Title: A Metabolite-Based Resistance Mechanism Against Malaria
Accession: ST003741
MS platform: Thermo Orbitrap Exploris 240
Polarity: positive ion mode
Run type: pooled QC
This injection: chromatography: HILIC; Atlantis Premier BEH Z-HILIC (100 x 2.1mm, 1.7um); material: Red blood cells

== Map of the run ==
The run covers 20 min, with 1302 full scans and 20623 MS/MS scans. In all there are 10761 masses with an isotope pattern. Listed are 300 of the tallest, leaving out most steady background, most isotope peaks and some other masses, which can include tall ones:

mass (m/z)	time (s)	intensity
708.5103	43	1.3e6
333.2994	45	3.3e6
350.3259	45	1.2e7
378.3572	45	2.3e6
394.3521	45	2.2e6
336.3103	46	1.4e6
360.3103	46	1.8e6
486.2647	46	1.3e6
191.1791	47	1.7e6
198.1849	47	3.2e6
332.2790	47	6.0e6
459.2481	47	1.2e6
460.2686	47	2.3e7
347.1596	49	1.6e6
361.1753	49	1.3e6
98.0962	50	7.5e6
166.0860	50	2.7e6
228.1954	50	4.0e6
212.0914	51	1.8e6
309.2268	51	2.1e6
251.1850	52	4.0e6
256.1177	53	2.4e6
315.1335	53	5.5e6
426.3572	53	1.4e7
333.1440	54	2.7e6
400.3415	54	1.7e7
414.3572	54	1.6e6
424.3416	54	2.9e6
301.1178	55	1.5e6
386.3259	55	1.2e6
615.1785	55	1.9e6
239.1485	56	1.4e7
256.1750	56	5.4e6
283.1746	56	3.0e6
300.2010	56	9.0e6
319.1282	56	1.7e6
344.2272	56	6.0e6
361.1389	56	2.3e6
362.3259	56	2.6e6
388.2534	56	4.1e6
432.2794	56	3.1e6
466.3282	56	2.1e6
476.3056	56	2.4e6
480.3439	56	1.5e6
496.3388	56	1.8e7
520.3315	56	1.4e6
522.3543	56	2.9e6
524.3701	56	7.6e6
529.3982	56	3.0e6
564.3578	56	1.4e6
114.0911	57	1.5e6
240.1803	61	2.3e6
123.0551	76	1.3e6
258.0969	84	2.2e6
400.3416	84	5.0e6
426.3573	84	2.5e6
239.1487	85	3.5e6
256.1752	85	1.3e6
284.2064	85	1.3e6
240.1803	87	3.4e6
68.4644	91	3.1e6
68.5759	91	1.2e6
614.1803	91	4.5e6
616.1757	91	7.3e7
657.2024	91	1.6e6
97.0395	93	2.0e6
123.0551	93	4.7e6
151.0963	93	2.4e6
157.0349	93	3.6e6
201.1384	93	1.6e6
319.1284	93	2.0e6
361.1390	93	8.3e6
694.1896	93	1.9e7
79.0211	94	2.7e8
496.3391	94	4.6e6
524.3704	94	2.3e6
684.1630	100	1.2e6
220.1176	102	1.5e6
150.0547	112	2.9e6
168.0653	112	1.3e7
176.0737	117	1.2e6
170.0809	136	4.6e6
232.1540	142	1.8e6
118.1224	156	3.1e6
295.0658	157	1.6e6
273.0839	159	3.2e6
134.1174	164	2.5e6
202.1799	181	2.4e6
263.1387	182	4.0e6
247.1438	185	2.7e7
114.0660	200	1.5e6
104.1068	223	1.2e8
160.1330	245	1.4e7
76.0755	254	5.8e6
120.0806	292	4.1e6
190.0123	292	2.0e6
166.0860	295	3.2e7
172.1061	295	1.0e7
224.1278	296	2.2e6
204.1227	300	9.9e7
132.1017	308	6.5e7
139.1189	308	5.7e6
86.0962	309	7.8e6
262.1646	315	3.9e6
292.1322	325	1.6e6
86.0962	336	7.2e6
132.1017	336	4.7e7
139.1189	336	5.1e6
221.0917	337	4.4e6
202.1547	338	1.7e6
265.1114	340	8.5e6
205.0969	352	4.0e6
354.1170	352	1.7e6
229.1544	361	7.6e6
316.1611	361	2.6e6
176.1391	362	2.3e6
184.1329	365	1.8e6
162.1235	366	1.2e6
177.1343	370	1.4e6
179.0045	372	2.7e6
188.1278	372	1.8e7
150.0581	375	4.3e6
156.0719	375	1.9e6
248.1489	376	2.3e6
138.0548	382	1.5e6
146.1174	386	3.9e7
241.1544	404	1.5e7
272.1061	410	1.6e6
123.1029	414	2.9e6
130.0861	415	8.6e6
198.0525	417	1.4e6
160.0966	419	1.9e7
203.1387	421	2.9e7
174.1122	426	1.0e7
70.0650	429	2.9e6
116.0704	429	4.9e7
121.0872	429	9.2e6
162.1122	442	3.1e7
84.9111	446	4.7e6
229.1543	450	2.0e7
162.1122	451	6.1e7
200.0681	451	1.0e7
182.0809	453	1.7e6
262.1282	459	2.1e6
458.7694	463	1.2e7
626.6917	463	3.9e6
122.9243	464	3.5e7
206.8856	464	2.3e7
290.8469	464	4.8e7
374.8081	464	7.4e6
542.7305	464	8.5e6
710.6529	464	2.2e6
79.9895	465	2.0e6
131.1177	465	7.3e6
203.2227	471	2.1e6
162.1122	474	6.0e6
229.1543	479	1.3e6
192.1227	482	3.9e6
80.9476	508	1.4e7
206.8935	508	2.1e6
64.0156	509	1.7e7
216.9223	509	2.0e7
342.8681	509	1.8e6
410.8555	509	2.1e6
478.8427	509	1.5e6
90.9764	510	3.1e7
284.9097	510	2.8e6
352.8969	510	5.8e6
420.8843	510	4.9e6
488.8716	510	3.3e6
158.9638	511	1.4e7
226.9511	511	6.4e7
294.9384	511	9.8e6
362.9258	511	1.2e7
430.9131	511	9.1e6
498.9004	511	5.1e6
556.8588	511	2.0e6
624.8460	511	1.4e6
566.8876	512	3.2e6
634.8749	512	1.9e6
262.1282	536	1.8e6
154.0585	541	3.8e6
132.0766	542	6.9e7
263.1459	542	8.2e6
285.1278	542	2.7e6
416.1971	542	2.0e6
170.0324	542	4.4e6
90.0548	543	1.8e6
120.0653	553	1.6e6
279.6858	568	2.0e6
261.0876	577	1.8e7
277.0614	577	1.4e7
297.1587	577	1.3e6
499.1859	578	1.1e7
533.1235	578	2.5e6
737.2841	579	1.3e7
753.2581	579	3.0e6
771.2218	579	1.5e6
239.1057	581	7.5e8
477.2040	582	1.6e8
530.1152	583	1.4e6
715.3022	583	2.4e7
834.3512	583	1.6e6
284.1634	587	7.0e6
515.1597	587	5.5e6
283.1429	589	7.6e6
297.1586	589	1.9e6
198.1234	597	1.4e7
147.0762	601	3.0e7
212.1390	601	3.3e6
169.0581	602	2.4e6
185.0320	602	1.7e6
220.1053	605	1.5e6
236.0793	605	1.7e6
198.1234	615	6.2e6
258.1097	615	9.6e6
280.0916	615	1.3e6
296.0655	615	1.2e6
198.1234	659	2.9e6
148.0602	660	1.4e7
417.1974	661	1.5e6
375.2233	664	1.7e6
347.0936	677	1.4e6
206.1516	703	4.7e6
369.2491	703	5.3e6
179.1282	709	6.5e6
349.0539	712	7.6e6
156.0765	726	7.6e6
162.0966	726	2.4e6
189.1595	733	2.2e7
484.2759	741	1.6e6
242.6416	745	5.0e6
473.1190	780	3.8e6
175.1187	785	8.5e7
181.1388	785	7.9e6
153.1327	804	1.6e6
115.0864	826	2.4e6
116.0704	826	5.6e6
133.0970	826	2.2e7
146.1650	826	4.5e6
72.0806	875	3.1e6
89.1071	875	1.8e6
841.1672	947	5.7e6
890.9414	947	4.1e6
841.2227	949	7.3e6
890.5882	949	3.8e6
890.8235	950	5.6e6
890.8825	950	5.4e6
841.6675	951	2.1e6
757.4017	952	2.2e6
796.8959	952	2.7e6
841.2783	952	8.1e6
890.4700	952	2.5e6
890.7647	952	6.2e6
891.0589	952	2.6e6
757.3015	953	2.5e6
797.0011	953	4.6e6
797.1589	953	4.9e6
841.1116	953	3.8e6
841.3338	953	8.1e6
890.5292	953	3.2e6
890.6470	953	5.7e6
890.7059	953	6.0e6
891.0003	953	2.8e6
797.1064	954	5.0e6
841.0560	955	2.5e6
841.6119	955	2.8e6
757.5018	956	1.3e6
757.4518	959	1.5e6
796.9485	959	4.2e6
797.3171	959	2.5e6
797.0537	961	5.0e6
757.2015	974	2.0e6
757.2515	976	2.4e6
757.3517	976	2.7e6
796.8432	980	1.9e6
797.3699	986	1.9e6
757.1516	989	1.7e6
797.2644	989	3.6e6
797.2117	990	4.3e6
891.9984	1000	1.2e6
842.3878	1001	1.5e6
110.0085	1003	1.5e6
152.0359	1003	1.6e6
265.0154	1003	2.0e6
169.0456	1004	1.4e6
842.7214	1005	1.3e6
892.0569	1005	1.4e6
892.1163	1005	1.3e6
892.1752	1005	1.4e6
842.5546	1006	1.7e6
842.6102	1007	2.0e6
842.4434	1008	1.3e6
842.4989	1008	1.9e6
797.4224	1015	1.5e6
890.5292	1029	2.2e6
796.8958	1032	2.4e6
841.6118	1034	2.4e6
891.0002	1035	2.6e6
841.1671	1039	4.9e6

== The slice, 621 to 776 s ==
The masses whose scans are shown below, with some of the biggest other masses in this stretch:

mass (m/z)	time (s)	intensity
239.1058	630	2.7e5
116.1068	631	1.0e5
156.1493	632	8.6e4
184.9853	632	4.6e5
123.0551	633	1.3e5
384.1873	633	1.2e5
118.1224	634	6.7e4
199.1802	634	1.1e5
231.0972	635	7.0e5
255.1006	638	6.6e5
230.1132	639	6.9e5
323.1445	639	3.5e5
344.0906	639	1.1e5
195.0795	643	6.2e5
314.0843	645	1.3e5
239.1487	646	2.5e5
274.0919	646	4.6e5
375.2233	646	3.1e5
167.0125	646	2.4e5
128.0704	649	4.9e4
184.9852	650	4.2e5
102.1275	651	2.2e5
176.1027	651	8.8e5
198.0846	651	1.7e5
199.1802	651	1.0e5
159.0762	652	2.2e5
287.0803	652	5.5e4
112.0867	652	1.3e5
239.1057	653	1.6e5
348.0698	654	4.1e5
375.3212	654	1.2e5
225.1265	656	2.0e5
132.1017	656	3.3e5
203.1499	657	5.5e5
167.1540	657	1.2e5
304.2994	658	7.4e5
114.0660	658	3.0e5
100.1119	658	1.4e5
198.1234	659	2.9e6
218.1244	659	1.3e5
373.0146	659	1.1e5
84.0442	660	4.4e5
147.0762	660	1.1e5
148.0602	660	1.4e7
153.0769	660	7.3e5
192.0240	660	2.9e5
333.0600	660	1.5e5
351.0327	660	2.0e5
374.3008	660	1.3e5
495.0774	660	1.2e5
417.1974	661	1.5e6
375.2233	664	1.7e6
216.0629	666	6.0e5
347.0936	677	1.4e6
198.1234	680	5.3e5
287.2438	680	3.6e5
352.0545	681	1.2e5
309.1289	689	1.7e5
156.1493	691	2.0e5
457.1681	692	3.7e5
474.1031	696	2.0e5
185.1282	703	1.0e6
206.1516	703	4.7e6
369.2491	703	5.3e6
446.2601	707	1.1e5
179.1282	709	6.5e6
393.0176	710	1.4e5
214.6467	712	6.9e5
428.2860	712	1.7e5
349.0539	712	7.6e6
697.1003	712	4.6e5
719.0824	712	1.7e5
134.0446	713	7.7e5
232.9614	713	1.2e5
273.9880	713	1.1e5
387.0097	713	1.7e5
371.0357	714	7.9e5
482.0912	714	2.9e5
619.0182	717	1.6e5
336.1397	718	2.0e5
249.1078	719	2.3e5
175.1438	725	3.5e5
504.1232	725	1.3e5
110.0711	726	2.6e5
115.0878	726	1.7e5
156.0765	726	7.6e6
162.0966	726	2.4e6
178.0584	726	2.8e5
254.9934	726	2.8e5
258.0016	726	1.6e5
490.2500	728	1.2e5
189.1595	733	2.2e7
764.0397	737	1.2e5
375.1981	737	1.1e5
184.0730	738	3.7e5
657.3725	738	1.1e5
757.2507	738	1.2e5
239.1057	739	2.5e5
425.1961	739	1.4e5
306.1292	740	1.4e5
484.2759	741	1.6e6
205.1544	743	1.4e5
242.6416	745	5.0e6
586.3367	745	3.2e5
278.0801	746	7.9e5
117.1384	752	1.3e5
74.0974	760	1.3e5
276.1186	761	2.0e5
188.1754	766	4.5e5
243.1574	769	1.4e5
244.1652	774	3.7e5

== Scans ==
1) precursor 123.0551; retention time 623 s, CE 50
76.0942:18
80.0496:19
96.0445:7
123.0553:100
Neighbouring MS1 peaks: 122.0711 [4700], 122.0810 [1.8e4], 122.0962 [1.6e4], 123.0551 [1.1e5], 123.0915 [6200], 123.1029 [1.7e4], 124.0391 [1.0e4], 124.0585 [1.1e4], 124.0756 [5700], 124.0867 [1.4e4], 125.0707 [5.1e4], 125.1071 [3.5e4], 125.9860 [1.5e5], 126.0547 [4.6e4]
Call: Ion C6H7N2O+, likely [M+H]+ of C6H6N2O; structure open. Confidence 0.84.
Ranked candidates for C6H6N2O [M+H]+:
  Nicotinamide, NC(=O)c1cccnc1: 49%
  Isonicotinamide, NC(=O)c1ccncc1: 14%
  4H-pyrrolo[1,2-e][1,2,5]oxadiazine, C1=NOc2cccn2C1: 4%
  none of these: 33%
Peak assignments:
  m/z 80.0496 C5H6N+
  m/z 96.0445 C5H6NO+
  m/z 123.0553 precursor

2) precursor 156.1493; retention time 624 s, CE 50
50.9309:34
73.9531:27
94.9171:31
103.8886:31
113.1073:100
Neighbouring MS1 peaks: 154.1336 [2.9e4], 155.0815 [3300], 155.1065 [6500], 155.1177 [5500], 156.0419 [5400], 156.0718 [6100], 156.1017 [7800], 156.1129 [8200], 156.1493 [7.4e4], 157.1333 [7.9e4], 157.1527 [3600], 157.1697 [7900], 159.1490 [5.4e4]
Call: Ion C8H18N3+, likely [M+H]+ of C8H17N3; structure open. Some main peaks are unassigned, so the spectrum may be mixed.

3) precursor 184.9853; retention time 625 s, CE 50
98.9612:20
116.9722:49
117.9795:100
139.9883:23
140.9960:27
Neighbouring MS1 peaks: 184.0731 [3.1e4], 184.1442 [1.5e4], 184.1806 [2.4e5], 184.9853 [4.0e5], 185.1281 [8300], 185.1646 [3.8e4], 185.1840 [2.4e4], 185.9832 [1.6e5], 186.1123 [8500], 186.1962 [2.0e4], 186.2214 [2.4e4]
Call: Reads as inorganic or metal-containing ion. Confidence 0.80.

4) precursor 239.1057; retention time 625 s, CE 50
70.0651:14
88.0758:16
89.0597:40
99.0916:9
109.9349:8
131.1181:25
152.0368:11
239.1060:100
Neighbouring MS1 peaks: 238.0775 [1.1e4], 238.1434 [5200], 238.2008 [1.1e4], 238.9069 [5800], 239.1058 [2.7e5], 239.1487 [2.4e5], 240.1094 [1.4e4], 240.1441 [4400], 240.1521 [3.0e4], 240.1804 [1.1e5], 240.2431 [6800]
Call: [M+H]+ of C8H18N2O4S, probably 4-(2-Hydroxyethyl)-1-piperazineethanesulfonic acid, O=S(=O)(O)CCN1CCN(CCO)CC1. Confidence 0.85.
Ranked candidates for C8H18N2O4S [M+H]+:
  4-(2-Hydroxyethyl)-1-piperazineethanesulfonic acid, O=S(=O)(O)CCN1CCN(CCO)CC1: 85%
  none of these: 15%
Peak assignments:
  m/z 70.0651 C4H8N+
  m/z 88.0758 C4H10NO+
  m/z 89.0597 C4H9O2+
  m/z 99.0916 C5H11N2+
  m/z 131.1181 C6H15N2O+
  m/z 152.0368 C4H10NO3S+
  m/z 239.1060 precursor

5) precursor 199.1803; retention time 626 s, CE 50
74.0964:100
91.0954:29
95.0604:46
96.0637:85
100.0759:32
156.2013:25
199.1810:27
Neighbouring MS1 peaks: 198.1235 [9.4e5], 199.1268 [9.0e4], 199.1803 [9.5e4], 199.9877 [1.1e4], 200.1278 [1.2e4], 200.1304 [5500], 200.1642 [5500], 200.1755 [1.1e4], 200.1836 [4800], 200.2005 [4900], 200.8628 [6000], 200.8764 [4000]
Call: Ion C11H23N2O+, likely [M+H]+ of C11H22N2O; structure open. Confidence 0.85. The spectrum may be mixed.
Peak assignments:
  m/z 74.0964 C4H12N+
  m/z 95.0604 C5H7N2+
  m/z 100.0759 C5H10NO+
  m/z 199.1810 precursor

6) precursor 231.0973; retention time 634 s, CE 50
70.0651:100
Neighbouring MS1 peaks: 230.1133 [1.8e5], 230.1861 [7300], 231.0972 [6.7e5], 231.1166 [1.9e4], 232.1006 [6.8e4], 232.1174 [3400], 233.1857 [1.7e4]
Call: The ion is C9H15N2O5+. Confidence 0.98. Likely class: Carboxylic acids and derivatives.
Peak assignments:
  m/z 70.0651 C4H8N+

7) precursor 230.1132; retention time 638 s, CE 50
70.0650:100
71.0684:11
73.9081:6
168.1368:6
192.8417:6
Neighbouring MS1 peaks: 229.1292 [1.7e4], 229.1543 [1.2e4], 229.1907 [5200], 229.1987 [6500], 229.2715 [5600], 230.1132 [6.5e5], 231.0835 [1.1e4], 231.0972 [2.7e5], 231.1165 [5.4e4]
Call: The ion is C9H16N3O4+. Confidence 0.95.
Ranked candidates for C9H15N3O4 [M+H]+:
  Pro-Gly-Gly, O=C(O)CNC(=O)CNC(=O)C1CCCN1: 16%
  none of these: 84%
Peak assignments:
  m/z 70.0650 C4H8N+

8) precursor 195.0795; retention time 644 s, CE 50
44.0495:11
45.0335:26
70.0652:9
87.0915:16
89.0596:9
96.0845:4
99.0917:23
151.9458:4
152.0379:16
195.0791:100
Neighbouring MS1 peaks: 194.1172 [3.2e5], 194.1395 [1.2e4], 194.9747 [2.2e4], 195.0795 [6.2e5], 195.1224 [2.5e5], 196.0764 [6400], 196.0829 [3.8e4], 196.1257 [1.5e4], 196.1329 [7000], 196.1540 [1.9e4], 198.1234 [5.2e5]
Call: The ion is C6H15N2O3S+. Confidence 1.00.
Peak assignments:
  m/z 44.0495 C2H6N+
  m/z 45.0335 C2H5O+
  m/z 70.0652 C4H8N+
  m/z 87.0915 C4H11N2+
  m/z 89.0596 C4H9O2+
  m/z 99.0917 C5H11N2+
  m/z 152.0379 C4H10NO3S+
  m/z 195.0791 precursor

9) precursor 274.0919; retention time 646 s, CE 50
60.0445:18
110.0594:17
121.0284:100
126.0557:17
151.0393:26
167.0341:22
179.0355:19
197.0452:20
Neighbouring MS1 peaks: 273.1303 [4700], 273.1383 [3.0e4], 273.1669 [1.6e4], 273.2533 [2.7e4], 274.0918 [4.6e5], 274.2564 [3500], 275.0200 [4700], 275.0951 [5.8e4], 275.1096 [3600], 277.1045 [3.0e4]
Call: Level 2: N-acetylneuraminate | C11H19NO9 | [M+H-2H2O]+ | CC(=O)NC1C(O)CC(O)(C(=O)O)OC1C(O)C(O)CO Could also be Aceneuramic acid (CC(=O)NC(C(O)CC(=O)C(=O)O)C(O)C(O)C(O)CO).
Peak assignments:
  m/z 121.0284 C7H5O2+
  m/z 151.0393 C8H7O3+
  m/z 167.0341 C8H7O4+
  m/z 197.0452 C9H9O5+

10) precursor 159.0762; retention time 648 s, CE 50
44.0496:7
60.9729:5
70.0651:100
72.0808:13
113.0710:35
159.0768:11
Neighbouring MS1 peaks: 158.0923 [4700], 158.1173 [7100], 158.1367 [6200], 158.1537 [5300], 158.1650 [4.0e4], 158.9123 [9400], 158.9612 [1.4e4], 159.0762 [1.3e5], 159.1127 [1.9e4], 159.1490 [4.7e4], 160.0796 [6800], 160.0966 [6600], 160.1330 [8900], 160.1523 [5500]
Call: The ion is C6H11N2O3+. Confidence 1.00.
Peak assignments:
  m/z 44.0496 C2H6N+
  m/z 70.0651 C4H8N+
  m/z 72.0808 C4H10N+
  m/z 113.0710 C5H9N2O+
  m/z 159.0768 precursor

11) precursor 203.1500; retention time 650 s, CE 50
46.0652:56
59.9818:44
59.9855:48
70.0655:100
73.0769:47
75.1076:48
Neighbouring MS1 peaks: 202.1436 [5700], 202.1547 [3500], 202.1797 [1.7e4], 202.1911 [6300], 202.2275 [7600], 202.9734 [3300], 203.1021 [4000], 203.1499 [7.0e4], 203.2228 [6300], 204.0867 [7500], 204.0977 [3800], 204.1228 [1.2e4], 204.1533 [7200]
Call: Ion formula probably C8H19N4O2+. Confidence 0.75.
Ranked candidates for C8H18N4O2 [M+H]+:
  Arginine ethyl ester, CCOC(=O)C(N)CCCNC(=N)N: 34%
  Symmetric dimethylarginine, CN=C(NC)NCCCC(N)C(=O)O: 4%
  none of these: 62%
Peak assignments:
  m/z 46.0652 C2H8N+
  m/z 70.0655 C4H8N+
  m/z 73.0769 C3H9N2+

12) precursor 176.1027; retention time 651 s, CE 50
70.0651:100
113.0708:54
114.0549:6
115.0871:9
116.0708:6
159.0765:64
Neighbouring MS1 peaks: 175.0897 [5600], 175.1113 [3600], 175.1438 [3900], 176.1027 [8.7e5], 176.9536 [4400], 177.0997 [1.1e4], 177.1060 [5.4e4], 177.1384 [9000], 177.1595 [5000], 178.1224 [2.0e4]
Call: Level 2: Citrulline | C6H13N3O3 | [M+H]+ | NC(=O)NCCCC(N)C(=O)O.
Peak assignments:
  m/z 70.0651 C4H8N+
  m/z 113.0708 C5H9N2O+
  m/z 114.0549 C5H8NO2+
  m/z 115.0871 C5H11N2O+
  m/z 116.0708 C5H10NO2+
  m/z 159.0765 C6H11N2O3+

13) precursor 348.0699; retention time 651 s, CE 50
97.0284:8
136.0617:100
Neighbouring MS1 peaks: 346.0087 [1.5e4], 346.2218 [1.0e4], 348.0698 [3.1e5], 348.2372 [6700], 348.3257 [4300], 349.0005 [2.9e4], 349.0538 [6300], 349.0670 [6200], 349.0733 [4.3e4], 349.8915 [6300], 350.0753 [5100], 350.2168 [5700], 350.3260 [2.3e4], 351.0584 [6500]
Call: [M+H]+ of C10H14N5O7P; best candidate, uncertain: adenosine 5'-monophosphate, Nc1ncnc2c1ncn2C1OC(COP(=O)(O)O)C(O)C1O. Confidence 0.61.
Ranked candidates for C10H14N5O7P [M+H]+:
  adenosine 5'-monophosphate, Nc1ncnc2c1ncn2C1OC(COP(=O)(O)O)C(O)C1O: 61%
  2'-Adenylic acid, Nc1ncnc2c1ncn2C1OC(CO)C(O)C1OP(=O)(O)O: 10%
  none of these: 29%
Peak assignments:
  m/z 97.0284 C5H5O2+
  m/z 136.0617 C5H6N5+

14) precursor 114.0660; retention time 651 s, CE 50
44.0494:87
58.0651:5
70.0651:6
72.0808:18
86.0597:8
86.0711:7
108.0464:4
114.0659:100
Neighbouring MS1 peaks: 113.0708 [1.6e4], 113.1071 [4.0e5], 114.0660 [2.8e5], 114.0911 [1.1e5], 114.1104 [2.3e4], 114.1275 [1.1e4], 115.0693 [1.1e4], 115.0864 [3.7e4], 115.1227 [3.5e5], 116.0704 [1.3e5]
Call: [M+H]+ of C4H7N3O, probably Creatinine, CN1CC(=O)NC1=N. Confidence 0.87.
Ranked candidates for C4H7N3O [M+H]+:
  Creatinine, CN1CC(=O)NC1=N: 87%
  none of these: 13%
Peak assignments:
  m/z 44.0494 C2H6N+
  m/z 58.0651 C3H8N+
  m/z 86.0711 C3H8N3+
  m/z 114.0659 precursor

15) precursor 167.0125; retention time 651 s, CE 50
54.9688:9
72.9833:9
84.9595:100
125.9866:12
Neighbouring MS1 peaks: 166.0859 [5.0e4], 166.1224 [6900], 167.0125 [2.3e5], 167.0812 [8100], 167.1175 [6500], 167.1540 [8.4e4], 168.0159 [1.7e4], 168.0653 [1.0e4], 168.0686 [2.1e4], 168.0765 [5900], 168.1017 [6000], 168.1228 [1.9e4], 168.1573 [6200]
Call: Reads as inorganic or metal-containing ion. Confidence 0.65.

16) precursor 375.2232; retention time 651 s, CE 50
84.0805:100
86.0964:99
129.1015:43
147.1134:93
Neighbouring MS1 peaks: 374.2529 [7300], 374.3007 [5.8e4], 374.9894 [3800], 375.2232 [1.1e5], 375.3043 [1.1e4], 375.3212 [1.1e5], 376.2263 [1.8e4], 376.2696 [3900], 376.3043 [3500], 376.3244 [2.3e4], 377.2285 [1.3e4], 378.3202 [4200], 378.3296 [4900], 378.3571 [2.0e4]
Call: [M+H]+ of C16H30N4O6; a weak lead is aspartylleucyllysine, CC(C)CC(NC(=O)C(N)CC(=O)O)C(=O)NC(CCCCN)C(=O)O or something close to it. Confidence 0.52. The spectrum may be mixed.
Peak assignments:
  m/z 84.0805 C5H10N+
  m/z 86.0964 C5H12N+
  m/z 129.1015 C6H13N2O+
  m/z 147.1134 C6H15N2O2+

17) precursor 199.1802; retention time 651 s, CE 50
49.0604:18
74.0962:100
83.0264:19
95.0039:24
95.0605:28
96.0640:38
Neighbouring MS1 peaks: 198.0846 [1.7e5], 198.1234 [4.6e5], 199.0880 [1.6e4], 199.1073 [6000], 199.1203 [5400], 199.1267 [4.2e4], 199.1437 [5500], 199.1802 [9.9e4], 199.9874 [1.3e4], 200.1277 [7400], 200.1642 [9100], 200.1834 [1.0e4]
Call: Ion C11H23N2O+, likely [M+H]+ of C11H22N2O; structure open. A better scan would help confirm this. Confidence 0.81.
Peak assignments:
  m/z 74.0962 C4H12N+
  m/z 95.0605 C5H7N2+

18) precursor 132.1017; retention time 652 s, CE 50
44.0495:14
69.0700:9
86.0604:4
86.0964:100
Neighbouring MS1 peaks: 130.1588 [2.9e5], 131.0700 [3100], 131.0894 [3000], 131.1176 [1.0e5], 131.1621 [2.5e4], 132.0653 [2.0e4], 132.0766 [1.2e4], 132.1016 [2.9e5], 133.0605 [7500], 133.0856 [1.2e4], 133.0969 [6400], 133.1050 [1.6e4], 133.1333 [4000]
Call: Likely Leucine, CC(C)CC(N)C(=O)O or a close isomer (C6H13NO2, [M+H]+). Confidence 0.83.
Peak assignments:
  m/z 44.0495 C2H6N+
  m/z 69.0700 C5H9+
  m/z 86.0604 C4H8NO+
  m/z 86.0964 C5H12N+

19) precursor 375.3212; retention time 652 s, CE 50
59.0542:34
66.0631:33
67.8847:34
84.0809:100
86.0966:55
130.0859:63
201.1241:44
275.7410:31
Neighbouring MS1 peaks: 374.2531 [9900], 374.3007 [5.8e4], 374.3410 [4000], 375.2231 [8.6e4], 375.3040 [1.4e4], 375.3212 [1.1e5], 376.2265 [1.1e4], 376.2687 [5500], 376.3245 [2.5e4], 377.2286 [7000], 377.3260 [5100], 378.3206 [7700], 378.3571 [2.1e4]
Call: Ion formula probably C20H43N2O4+. Confidence 0.57.
Peak assignments:
  m/z 84.0809 C5H10N+
  m/z 86.0966 C5H12N+
  m/z 130.0859 C6H12NO2+
  m/z 201.1241 C9H17N2O3+

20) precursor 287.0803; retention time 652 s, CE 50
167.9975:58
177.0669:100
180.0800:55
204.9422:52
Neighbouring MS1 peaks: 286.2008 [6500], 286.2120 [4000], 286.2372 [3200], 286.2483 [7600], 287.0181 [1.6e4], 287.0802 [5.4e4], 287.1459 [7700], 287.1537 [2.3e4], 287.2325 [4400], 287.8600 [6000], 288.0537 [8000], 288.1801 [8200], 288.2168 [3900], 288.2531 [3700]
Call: Ion formula probably C9H21O6P2+. A better scan would help confirm this.

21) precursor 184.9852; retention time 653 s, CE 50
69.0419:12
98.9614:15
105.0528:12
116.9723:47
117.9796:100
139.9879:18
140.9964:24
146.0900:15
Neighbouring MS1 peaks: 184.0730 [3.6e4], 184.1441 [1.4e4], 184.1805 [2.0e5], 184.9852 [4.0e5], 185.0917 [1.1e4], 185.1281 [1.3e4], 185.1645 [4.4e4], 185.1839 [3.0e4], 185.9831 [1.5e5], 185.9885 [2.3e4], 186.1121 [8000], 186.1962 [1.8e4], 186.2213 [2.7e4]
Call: Reads as inorganic or metal-containing ion. Confidence 0.80.

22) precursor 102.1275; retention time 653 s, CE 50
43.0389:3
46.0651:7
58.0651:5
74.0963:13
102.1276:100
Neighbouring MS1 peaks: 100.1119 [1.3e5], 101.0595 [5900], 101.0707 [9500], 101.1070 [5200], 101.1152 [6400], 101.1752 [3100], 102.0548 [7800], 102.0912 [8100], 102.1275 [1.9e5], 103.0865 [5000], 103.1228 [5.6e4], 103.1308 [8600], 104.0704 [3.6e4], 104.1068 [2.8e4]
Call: [M+H]+ of C6H15N, probably Triethylamine, CCN(CC)CC. Confidence 0.71.
Ranked candidates for C6H15N [M+H]+:
  Triethylamine, CCN(CC)CC: 71%
  none of these: 29%
Peak assignments:
  m/z 46.0651 C2H8N+
  m/z 58.0651 C3H8N+
  m/z 74.0963 C4H12N+
  m/z 102.1276 precursor

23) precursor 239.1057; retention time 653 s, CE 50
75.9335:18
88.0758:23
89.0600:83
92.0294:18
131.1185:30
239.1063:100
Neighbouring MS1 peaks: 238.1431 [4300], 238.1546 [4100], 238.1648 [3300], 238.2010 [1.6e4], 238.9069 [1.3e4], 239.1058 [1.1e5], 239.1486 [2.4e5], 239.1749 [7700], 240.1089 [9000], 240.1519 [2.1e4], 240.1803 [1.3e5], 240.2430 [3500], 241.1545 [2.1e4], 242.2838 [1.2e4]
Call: [M+H]+ of C8H18N2O4S, probably 4-(2-Hydroxyethyl)-1-piperazineethanesulfonic acid, O=S(=O)(O)CCN1CCN(CCO)CC1. Confidence 0.76. The spectrum may be mixed.
Ranked candidates for C8H18N2O4S [M+H]+:
  4-(2-Hydroxyethyl)-1-piperazineethanesulfonic acid, O=S(=O)(O)CCN1CCN(CCO)CC1: 76%
  none of these: 24%
Peak assignments:
  m/z 88.0758 C4H10NO+
  m/z 89.0600 C4H9O2+
  m/z 131.1185 C6H15N2O+
  m/z 239.1063 precursor

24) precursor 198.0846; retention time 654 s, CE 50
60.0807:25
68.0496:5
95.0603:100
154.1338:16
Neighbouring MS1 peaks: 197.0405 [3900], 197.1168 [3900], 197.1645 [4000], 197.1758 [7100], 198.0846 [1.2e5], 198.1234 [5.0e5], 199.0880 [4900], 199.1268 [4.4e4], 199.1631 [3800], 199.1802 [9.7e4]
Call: Elutes with scan 12, and together they fit one molecule, C6H13N3O3, as [M+H]+ there and [M+Na]+ here. [M+Na]+ of C6H13N3O3, probably Citrulline, NC(=O)NCCCC(N)C(=O)O. Another ion of the same compound would help confirm this. Confidence 0.89. The spectrum may be mixed.
Peak assignments:
  m/z 60.0807 C3H10N+
  m/z 68.0496 C4H6N+
  m/z 95.0603 C5H7N2+

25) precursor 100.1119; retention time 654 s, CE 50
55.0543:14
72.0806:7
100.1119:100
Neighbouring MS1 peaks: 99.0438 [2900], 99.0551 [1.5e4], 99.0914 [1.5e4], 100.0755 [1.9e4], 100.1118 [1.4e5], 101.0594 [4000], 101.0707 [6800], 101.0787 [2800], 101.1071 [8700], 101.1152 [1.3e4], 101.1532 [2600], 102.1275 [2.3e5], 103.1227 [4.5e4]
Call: Ion C6H14N+, likely [M+H]+ of C6H13N; structure open. Confidence 0.87.
Peak assignments:
  m/z 55.0543 C4H7+
  m/z 72.0806 C4H10N+
  m/z 100.1119 precursor

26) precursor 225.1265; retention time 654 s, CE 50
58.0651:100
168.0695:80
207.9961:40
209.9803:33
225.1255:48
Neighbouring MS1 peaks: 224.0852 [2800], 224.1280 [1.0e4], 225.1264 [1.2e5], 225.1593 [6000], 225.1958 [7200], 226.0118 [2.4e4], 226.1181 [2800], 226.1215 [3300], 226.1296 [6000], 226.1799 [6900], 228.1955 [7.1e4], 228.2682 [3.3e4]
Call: Ion C8H21N2O3S+, likely [M+H]+ of C8H20N2O3S; structure open. Confidence 0.73.
Peak assignments:
  m/z 58.0651 C3H8N+
  m/z 168.0695 C5H14NO3S+
  m/z 225.1255 precursor

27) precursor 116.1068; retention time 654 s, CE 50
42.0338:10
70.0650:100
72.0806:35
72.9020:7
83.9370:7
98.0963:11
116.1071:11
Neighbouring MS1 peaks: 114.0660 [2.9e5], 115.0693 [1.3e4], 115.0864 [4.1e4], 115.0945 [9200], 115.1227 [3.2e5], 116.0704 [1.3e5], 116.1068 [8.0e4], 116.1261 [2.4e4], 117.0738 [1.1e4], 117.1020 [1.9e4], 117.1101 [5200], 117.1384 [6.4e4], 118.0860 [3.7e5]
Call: The ion is C6H14NO+. A better scan would help confirm this. Confidence 0.98. The spectrum may be mixed.
Peak assignments:
  m/z 42.0338 C2H4N+
  m/z 70.0650 C4H8N+
  m/z 72.0806 C4H10N+
  m/z 98.0963 C6H12N+
  m/z 116.1071 precursor

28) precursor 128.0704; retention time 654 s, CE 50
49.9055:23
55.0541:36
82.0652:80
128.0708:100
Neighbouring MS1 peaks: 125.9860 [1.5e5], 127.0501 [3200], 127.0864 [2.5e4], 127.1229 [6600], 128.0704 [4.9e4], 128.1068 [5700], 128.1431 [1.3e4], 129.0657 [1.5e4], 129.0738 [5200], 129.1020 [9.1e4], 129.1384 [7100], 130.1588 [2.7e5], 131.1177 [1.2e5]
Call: Ion C6H10NO2+, likely [M+H]+ of C6H9NO2; structure open. Confidence 0.77.
Ranked candidates for C6H9NO2 [M+H]+:
  4-Methylene-proline, C=C1CNC(C(=O)O)C1: 15%
  2,3,4,5-tetrahydropyridine-2-carboxylic acid, O=C(O)C1CCCC=N1: 10%
  Baikiain, O=C(O)C1CC=CCN1: 3%
  none of these: 72%
Peak assignments:
  m/z 55.0541 C4H7+
  m/z 82.0652 C5H8N+
  m/z 128.0708 precursor

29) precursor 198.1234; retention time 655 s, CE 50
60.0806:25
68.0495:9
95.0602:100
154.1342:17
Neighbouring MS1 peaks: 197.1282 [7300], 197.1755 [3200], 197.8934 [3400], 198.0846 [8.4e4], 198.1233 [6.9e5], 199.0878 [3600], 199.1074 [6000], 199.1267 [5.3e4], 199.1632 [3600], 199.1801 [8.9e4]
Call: [M+H]+ of C9H15N3O2, probably Hercynine, C[N+](C)(C)C(Cc1cnc[nH]1)C(=O)[O-]. Confidence 0.71.
Ranked candidates for C9H15N3O2 [M+H]+:
  Hercynine, C[N+](C)(C)C(Cc1cnc[nH]1)C(=O)[O-]: 71%
  none of these: 29%
Peak assignments:
  m/z 60.0806 C3H10N+ protonated trimethylamine
  m/z 68.0495 C4H6N+
  m/z 95.0602 C5H7N2+
  m/z 154.1342 C8H16N3+

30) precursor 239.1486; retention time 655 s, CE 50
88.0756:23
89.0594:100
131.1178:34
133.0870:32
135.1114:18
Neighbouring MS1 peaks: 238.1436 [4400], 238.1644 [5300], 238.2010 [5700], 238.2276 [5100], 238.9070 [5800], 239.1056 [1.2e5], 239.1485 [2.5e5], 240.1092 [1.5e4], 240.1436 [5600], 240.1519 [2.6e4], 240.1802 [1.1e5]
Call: [M+H]+ of C10H22O6; best candidate, uncertain: pentaethylene glycol, OCCOCCOCCOCCOCCO.

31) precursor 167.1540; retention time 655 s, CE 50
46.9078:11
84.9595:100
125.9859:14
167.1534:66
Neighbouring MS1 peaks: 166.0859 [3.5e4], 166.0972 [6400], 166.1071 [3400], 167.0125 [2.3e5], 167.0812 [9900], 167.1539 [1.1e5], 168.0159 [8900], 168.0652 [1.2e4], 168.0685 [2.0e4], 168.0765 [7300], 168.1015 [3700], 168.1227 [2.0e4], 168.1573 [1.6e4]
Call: Ion formula probably C10H19N2+. Some main peaks are unassigned, so the spectrum may be mixed. The spectrum may be mixed.

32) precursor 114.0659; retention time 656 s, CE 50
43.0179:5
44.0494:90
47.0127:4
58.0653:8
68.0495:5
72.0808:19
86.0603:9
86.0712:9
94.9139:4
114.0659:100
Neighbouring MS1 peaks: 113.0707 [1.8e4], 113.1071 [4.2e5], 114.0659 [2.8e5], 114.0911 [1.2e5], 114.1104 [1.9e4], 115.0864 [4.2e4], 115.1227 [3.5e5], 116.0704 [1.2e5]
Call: [M+H]+ of C4H7N3O, probably Creatinine, CN1CC(=O)NC1=N. Confidence 0.87.
Ranked candidates for C4H7N3O [M+H]+:
  Creatinine, CN1CC(=O)NC1=N: 87%
  none of these: 13%
Peak assignments:
  m/z 43.0179 C2H3O+
  m/z 44.0494 C2H6N+
  m/z 58.0653 C3H8N+
  m/z 86.0712 C3H8N3+
  m/z 114.0659 precursor

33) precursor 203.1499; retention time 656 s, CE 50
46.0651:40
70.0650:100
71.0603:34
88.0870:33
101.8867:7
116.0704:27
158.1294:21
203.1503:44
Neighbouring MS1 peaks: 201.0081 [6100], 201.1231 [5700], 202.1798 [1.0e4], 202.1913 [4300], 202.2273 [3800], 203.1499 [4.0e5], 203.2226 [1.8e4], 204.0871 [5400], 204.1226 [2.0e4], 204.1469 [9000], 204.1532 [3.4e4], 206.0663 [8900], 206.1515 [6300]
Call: Ion C8H19N4O2+, likely [M+H]+ of C8H18N4O2; structure open. Confidence 0.99.
Peak assignments:
  m/z 46.0651 C2H8N+
  m/z 70.0650 C4H8N+
  m/z 71.0603 C3H7N2+
  m/z 88.0870 C3H10N3+
  m/z 116.0704 C5H10NO2+
  m/z 158.1294 C7H16N3O+
  m/z 203.1503 precursor

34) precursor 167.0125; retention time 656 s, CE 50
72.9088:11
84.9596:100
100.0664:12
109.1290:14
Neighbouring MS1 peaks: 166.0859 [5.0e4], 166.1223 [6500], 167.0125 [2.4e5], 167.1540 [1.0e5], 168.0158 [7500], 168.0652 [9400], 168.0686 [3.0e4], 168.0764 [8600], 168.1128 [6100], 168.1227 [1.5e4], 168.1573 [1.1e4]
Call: Reads as inorganic or metal-containing ion. Confidence 0.65.

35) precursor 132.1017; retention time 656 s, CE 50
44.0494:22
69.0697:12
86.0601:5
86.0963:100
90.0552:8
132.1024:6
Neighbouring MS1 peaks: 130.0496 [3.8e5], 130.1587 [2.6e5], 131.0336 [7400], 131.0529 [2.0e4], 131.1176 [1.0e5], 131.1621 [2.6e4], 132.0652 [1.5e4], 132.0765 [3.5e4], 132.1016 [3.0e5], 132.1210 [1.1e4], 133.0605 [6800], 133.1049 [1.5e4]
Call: Likely Leucine, CC(C)CC(N)C(=O)O or a close isomer (C6H13NO2, [M+H]+). Confidence 0.82.
Peak assignments:
  m/z 44.0494 C2H6N+
  m/z 69.0697 C5H9+
  m/z 86.0601 C4H8NO+
  m/z 86.0963 C5H12N+
  m/z 90.0552 C3H8NO2+
  m/z 132.1024 precursor

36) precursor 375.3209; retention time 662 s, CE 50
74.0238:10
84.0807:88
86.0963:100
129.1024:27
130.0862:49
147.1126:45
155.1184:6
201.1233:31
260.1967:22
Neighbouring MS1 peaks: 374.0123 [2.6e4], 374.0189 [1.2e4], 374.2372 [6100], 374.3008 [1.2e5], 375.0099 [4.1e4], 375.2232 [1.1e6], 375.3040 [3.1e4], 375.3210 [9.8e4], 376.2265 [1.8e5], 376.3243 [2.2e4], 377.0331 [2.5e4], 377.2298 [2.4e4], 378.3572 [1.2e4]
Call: The ion is C20H43N2O4+. A better scan would help confirm this. Confidence 0.95. The spectrum may be mixed.
Peak assignments:
  m/z 74.0238 C2H4NO2+
  m/z 84.0807 C5H10N+
  m/z 86.0963 C5H12N+
  m/z 129.1024 C6H13N2O+
  m/z 130.0862 C6H12NO2+
  m/z 147.1126 C6H15N2O2+
  m/z 155.1184 C8H15N2O+
  m/z 201.1233 C9H17N2O3+

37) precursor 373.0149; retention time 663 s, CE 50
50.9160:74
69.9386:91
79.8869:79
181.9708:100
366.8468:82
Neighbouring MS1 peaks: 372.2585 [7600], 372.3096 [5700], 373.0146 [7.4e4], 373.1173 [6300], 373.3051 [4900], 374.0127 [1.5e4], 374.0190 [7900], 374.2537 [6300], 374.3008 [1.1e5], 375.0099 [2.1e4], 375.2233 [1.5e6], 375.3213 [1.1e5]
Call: Reads as inorganic or metal-containing ion. Confidence 0.65.

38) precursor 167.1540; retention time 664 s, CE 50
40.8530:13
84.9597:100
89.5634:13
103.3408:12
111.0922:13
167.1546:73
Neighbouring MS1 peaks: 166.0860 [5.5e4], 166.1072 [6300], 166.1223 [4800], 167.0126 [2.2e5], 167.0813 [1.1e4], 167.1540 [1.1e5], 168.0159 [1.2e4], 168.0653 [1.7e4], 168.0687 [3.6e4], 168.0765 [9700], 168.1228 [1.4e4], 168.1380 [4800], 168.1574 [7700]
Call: Reads as inorganic or metal-containing ion. A better scan would help confirm this. Confidence 0.78. The spectrum may be mixed.

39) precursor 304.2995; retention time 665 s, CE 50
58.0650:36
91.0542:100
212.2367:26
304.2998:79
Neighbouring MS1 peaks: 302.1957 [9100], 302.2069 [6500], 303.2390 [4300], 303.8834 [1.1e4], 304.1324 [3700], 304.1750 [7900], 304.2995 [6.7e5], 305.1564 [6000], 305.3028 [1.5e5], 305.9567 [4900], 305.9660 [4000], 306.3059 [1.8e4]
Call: The ion is C21H38N+. Confidence 1.00.
Peak assignments:
  m/z 58.0650 C3H8N+
  m/z 91.0542 C7H7+
  m/z 212.2367 C14H30N+
  m/z 304.2998 precursor

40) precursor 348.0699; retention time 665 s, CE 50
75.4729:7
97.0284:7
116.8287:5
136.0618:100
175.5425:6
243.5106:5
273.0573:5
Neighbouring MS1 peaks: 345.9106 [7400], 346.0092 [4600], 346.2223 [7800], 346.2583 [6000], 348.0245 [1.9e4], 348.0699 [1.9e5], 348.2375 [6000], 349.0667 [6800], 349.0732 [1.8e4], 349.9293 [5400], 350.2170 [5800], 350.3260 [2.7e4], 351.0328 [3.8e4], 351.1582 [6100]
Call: [M+H]+ of C10H14N5O7P; a weak lead is adenosine 5'-monophosphate, Nc1ncnc2c1ncn2C1OC(COP(=O)(O)O)C(O)C1O or something close to it. Confidence 0.53.
Ranked candidates for C10H14N5O7P [M+H]+:
  adenosine 5'-monophosphate, Nc1ncnc2c1ncn2C1OC(COP(=O)(O)O)C(O)C1O: 48%
  2'-Adenylic acid, Nc1ncnc2c1ncn2C1OC(CO)C(O)C1OP(=O)(O)O: 11%
  3'-AMP, Nc1ncnc2c1ncn2C1OC(CO)C(OP(=O)(O)O)C1O: 4%
  N=c1ncn(C2OC(COP(=O)(O)O)C(O)C2O)c2nc[nH]c12: 3%
  none of these: 34%
Peak assignments:
  m/z 97.0284 C5H5O2+
  m/z 136.0618 C5H6N5+

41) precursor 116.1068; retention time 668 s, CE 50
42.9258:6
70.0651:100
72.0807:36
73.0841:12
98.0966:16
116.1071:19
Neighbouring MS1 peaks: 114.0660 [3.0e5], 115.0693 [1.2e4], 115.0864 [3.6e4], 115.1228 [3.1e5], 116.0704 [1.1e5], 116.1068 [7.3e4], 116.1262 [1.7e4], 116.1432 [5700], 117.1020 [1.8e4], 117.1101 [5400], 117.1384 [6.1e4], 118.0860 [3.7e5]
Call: The ion is C6H14NO+. Confidence 1.00.
Peak assignments:
  m/z 70.0651 C4H8N+
  m/z 72.0807 C4H10N+
  m/z 98.0966 C6H12N+
  m/z 116.1071 precursor

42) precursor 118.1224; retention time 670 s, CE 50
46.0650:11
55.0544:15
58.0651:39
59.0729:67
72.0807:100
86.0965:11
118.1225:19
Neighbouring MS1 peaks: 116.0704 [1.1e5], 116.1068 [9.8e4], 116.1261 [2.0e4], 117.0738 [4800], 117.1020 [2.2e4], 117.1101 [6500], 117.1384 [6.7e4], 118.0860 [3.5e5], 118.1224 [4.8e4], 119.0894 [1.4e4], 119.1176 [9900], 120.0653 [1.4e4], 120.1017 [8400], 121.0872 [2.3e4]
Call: The ion is C6H16NO+. Confidence 1.00. Likely class: Organonitrogen compounds.
Ranked candidates for C6H16NO [M]+:
  2-methylcholine, CC(O)C[N+](C)(C)C: 10%
  none of these: 90%
Peak assignments:
  m/z 46.0650 C2H8N+
  m/z 55.0544 C4H7+
  m/z 58.0651 C3H8N+
  m/z 72.0807 C4H10N+
  m/z 86.0965 C5H12N+
  m/z 118.1225 precursor

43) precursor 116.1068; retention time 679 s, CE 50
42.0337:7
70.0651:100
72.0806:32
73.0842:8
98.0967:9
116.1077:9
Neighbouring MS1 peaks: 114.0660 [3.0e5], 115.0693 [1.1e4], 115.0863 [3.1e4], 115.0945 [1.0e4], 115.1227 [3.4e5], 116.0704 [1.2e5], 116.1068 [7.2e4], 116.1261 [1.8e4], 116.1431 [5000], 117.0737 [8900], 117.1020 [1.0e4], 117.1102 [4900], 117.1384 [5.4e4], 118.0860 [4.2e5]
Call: The ion is C6H14NO+. Confidence 1.00.
Peak assignments:
  m/z 42.0337 C2H4N+
  m/z 70.0651 C4H8N+
  m/z 72.0806 C4H10N+
  m/z 98.0967 C6H12N+
  m/z 116.1077 precursor

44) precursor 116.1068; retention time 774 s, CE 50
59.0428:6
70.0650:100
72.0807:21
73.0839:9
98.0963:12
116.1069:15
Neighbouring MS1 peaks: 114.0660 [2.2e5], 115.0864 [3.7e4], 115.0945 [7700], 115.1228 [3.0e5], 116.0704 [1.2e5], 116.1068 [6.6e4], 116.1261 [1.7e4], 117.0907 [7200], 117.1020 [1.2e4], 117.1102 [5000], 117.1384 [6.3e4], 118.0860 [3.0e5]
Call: The ion is C6H14NO+. Confidence 1.00.
Peak assignments:
  m/z 70.0650 C4H8N+
  m/z 72.0807 C4H10N+
  m/z 98.0963 C6H12N+
  m/z 116.1069 precursor

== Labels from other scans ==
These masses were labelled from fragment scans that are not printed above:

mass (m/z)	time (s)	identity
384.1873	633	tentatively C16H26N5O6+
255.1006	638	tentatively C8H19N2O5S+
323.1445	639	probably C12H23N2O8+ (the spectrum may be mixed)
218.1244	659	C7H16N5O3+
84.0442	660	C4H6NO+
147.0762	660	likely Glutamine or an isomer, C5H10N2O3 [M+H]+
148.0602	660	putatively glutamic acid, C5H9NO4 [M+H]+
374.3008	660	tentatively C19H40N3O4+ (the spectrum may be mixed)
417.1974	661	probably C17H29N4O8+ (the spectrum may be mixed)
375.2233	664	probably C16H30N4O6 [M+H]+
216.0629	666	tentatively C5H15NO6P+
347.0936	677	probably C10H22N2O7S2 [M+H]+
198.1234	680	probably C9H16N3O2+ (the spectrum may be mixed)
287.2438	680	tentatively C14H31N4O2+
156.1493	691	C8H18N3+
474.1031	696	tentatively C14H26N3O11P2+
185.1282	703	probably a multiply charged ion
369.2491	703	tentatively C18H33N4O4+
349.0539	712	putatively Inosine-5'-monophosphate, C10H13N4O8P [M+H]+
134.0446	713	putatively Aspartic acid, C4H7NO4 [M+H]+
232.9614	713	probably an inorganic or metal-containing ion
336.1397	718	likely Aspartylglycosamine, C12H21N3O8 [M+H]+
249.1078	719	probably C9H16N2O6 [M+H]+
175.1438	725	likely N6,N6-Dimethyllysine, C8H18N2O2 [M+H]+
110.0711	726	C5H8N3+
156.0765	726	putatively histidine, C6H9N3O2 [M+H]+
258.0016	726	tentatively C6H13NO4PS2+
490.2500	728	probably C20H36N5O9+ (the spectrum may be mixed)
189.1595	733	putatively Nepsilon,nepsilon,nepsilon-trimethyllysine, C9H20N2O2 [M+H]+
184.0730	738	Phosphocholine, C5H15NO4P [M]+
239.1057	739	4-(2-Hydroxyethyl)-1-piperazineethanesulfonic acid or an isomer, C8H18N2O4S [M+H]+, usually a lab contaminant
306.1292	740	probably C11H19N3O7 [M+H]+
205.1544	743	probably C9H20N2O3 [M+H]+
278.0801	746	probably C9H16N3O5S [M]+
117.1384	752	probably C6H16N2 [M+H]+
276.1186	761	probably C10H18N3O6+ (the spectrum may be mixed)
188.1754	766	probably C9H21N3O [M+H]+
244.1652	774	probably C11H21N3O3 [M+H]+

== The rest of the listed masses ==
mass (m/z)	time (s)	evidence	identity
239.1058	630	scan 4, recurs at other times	likely 4-(2-Hydroxyethyl)-1-piperazineethanesulfonic acid, C8H18N2O4S [M+H]+, usually a lab contaminant (perhaps background, or a peak's tail)
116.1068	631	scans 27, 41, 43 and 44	probably C6H14NO+ (the spectrum may be mixed)
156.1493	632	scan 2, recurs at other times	probably C8H17N3 [M+H]+ (the spectrum may be mixed) (perhaps background, or a peak's tail)
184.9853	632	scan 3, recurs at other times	probably an inorganic or metal-containing ion (perhaps background, or a peak's tail)
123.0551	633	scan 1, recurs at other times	probably C6H6N2O [M+H]+ (perhaps background, or a peak's tail)
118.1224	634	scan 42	C6H16NO+
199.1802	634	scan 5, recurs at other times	probably C11H22N2O [M+H]+ (the spectrum may be mixed) (perhaps background, or a peak's tail)
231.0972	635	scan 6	C9H15N2O5+
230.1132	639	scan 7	C9H16N3O4+
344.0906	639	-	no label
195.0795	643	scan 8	C6H15N2O3S+
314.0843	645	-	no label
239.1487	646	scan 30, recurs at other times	tentatively pentaethylene glycol, C10H22O6 [M+H]+, usually a lab contaminant (perhaps background, or a peak's tail)
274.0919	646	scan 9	putatively N-acetylneuraminate or an isomer, C11H19NO9 [M+H-2H2O]+
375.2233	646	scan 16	tentatively aspartylleucyllysine or an isomer, C16H30N4O6 [M+H]+ (the spectrum may be mixed)
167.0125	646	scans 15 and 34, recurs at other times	probably an inorganic or metal-containing ion (perhaps background, or a peak's tail)
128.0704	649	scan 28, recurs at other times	probably C6H9NO2 [M+H]+ (perhaps background, or a peak's tail)
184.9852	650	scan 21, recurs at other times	probably an inorganic or metal-containing ion (perhaps background, or a peak's tail)
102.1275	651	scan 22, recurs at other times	likely Triethylamine, C6H15N [M+H]+, usually a lab contaminant (perhaps background, or a peak's tail)
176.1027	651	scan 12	putatively Citrulline, C6H13N3O3 [M+H]+
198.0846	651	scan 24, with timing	probably [M+Na]+ of the molecule that gives 176.1027 (putatively Citrulline)
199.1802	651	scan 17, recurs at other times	probably C11H22N2O [M+H]+ (perhaps background, or a peak's tail)
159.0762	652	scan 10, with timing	probably [M+H-NH3]+ of the molecule that gives 176.1027 (putatively Citrulline)
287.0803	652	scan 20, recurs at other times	tentatively C9H21O6P2+ (perhaps background, or a peak's tail)
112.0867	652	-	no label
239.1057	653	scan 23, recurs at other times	likely 4-(2-Hydroxyethyl)-1-piperazineethanesulfonic acid, C8H18N2O4S [M+H]+ (the spectrum may be mixed), usually a lab contaminant (perhaps background, or a peak's tail)
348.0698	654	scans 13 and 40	tentatively adenosine 5'-monophosphate, C10H14N5O7P [M+H]+
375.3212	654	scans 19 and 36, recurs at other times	tentatively C20H43N2O4+ (perhaps background, or a peak's tail)
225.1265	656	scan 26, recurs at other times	probably C8H20N2O3S [M+H]+ (perhaps background, or a peak's tail)
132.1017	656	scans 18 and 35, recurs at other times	likely Leucine or an isomer, C6H13NO2 [M+H]+ (perhaps background, or a peak's tail)
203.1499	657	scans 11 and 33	probably C8H18N4O2 [M+H]+
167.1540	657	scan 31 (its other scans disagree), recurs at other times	tentatively C10H19N2+ (the spectrum may be mixed) (perhaps background, or a peak's tail)
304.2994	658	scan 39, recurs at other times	C21H38N+ (perhaps background, or a peak's tail)
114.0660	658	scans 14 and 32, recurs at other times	likely Creatinine, C4H7N3O [M+H]+ (perhaps background, or a peak's tail)
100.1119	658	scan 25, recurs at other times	probably C6H13N [M+H]+ (perhaps background, or a peak's tail)
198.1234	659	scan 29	likely Hercynine, C9H15N3O2 [M+H]+
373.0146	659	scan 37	probably an inorganic or metal-containing ion
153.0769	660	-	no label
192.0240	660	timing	probably [M+2Na-H]+ of the molecule that gives 148.0602 (putatively glutamic acid)
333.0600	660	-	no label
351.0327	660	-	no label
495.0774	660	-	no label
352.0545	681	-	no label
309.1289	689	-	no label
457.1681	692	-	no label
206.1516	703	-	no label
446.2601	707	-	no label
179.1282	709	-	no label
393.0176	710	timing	probably [M+2Na-H]+ of the molecule that gives 349.0539 (putatively Inosine-5'-monophosphate)
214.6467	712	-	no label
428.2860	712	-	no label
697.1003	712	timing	probably [2M+H]+ of the molecule that gives 349.0539 (putatively Inosine-5'-monophosphate)
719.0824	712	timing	probably [2M+Na]+ of the molecule that gives 349.0539 (putatively Inosine-5'-monophosphate)
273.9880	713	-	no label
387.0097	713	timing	probably [M+K]+ of the molecule that gives 349.0539 (putatively Inosine-5'-monophosphate)
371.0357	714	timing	probably [M+Na]+ of the molecule that gives 349.0539 (putatively Inosine-5'-monophosphate)
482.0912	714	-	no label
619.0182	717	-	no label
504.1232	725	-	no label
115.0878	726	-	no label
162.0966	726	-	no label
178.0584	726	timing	probably [M+Na]+ of the molecule that gives 156.0765 (putatively histidine)
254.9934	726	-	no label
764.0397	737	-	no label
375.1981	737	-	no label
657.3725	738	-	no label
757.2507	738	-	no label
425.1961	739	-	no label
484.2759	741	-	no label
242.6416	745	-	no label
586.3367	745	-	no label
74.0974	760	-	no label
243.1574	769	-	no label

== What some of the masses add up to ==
- At 651 s, 3 masses probably come from one molecule, putatively Citrulline (C6H13N3O3): 176.1027 [M+H]+, 198.0846 [M+Na]+ and 159.0762 [M+H-NH3]+.
- At 660 s, 2 masses probably come from one molecule, putatively glutamic acid (C5H9NO4): 148.0602 [M+H]+ and 192.0240 [M+2Na-H]+.
- At 712 s, 6 masses probably come from one molecule, putatively Inosine-5'-monophosphate (C10H13N4O8P): 349.0539 [M+H]+, 371.0357 [M+Na]+, 387.0097 [M+K]+, 393.0176 [M+2Na-H]+, 697.1003 [2M+H]+ and 719.0824 [2M+Na]+.
- At 726 s, 2 masses probably come from one molecule, putatively histidine (C6H9N3O2): 156.0765 [M+H]+ and 178.0584 [M+Na]+.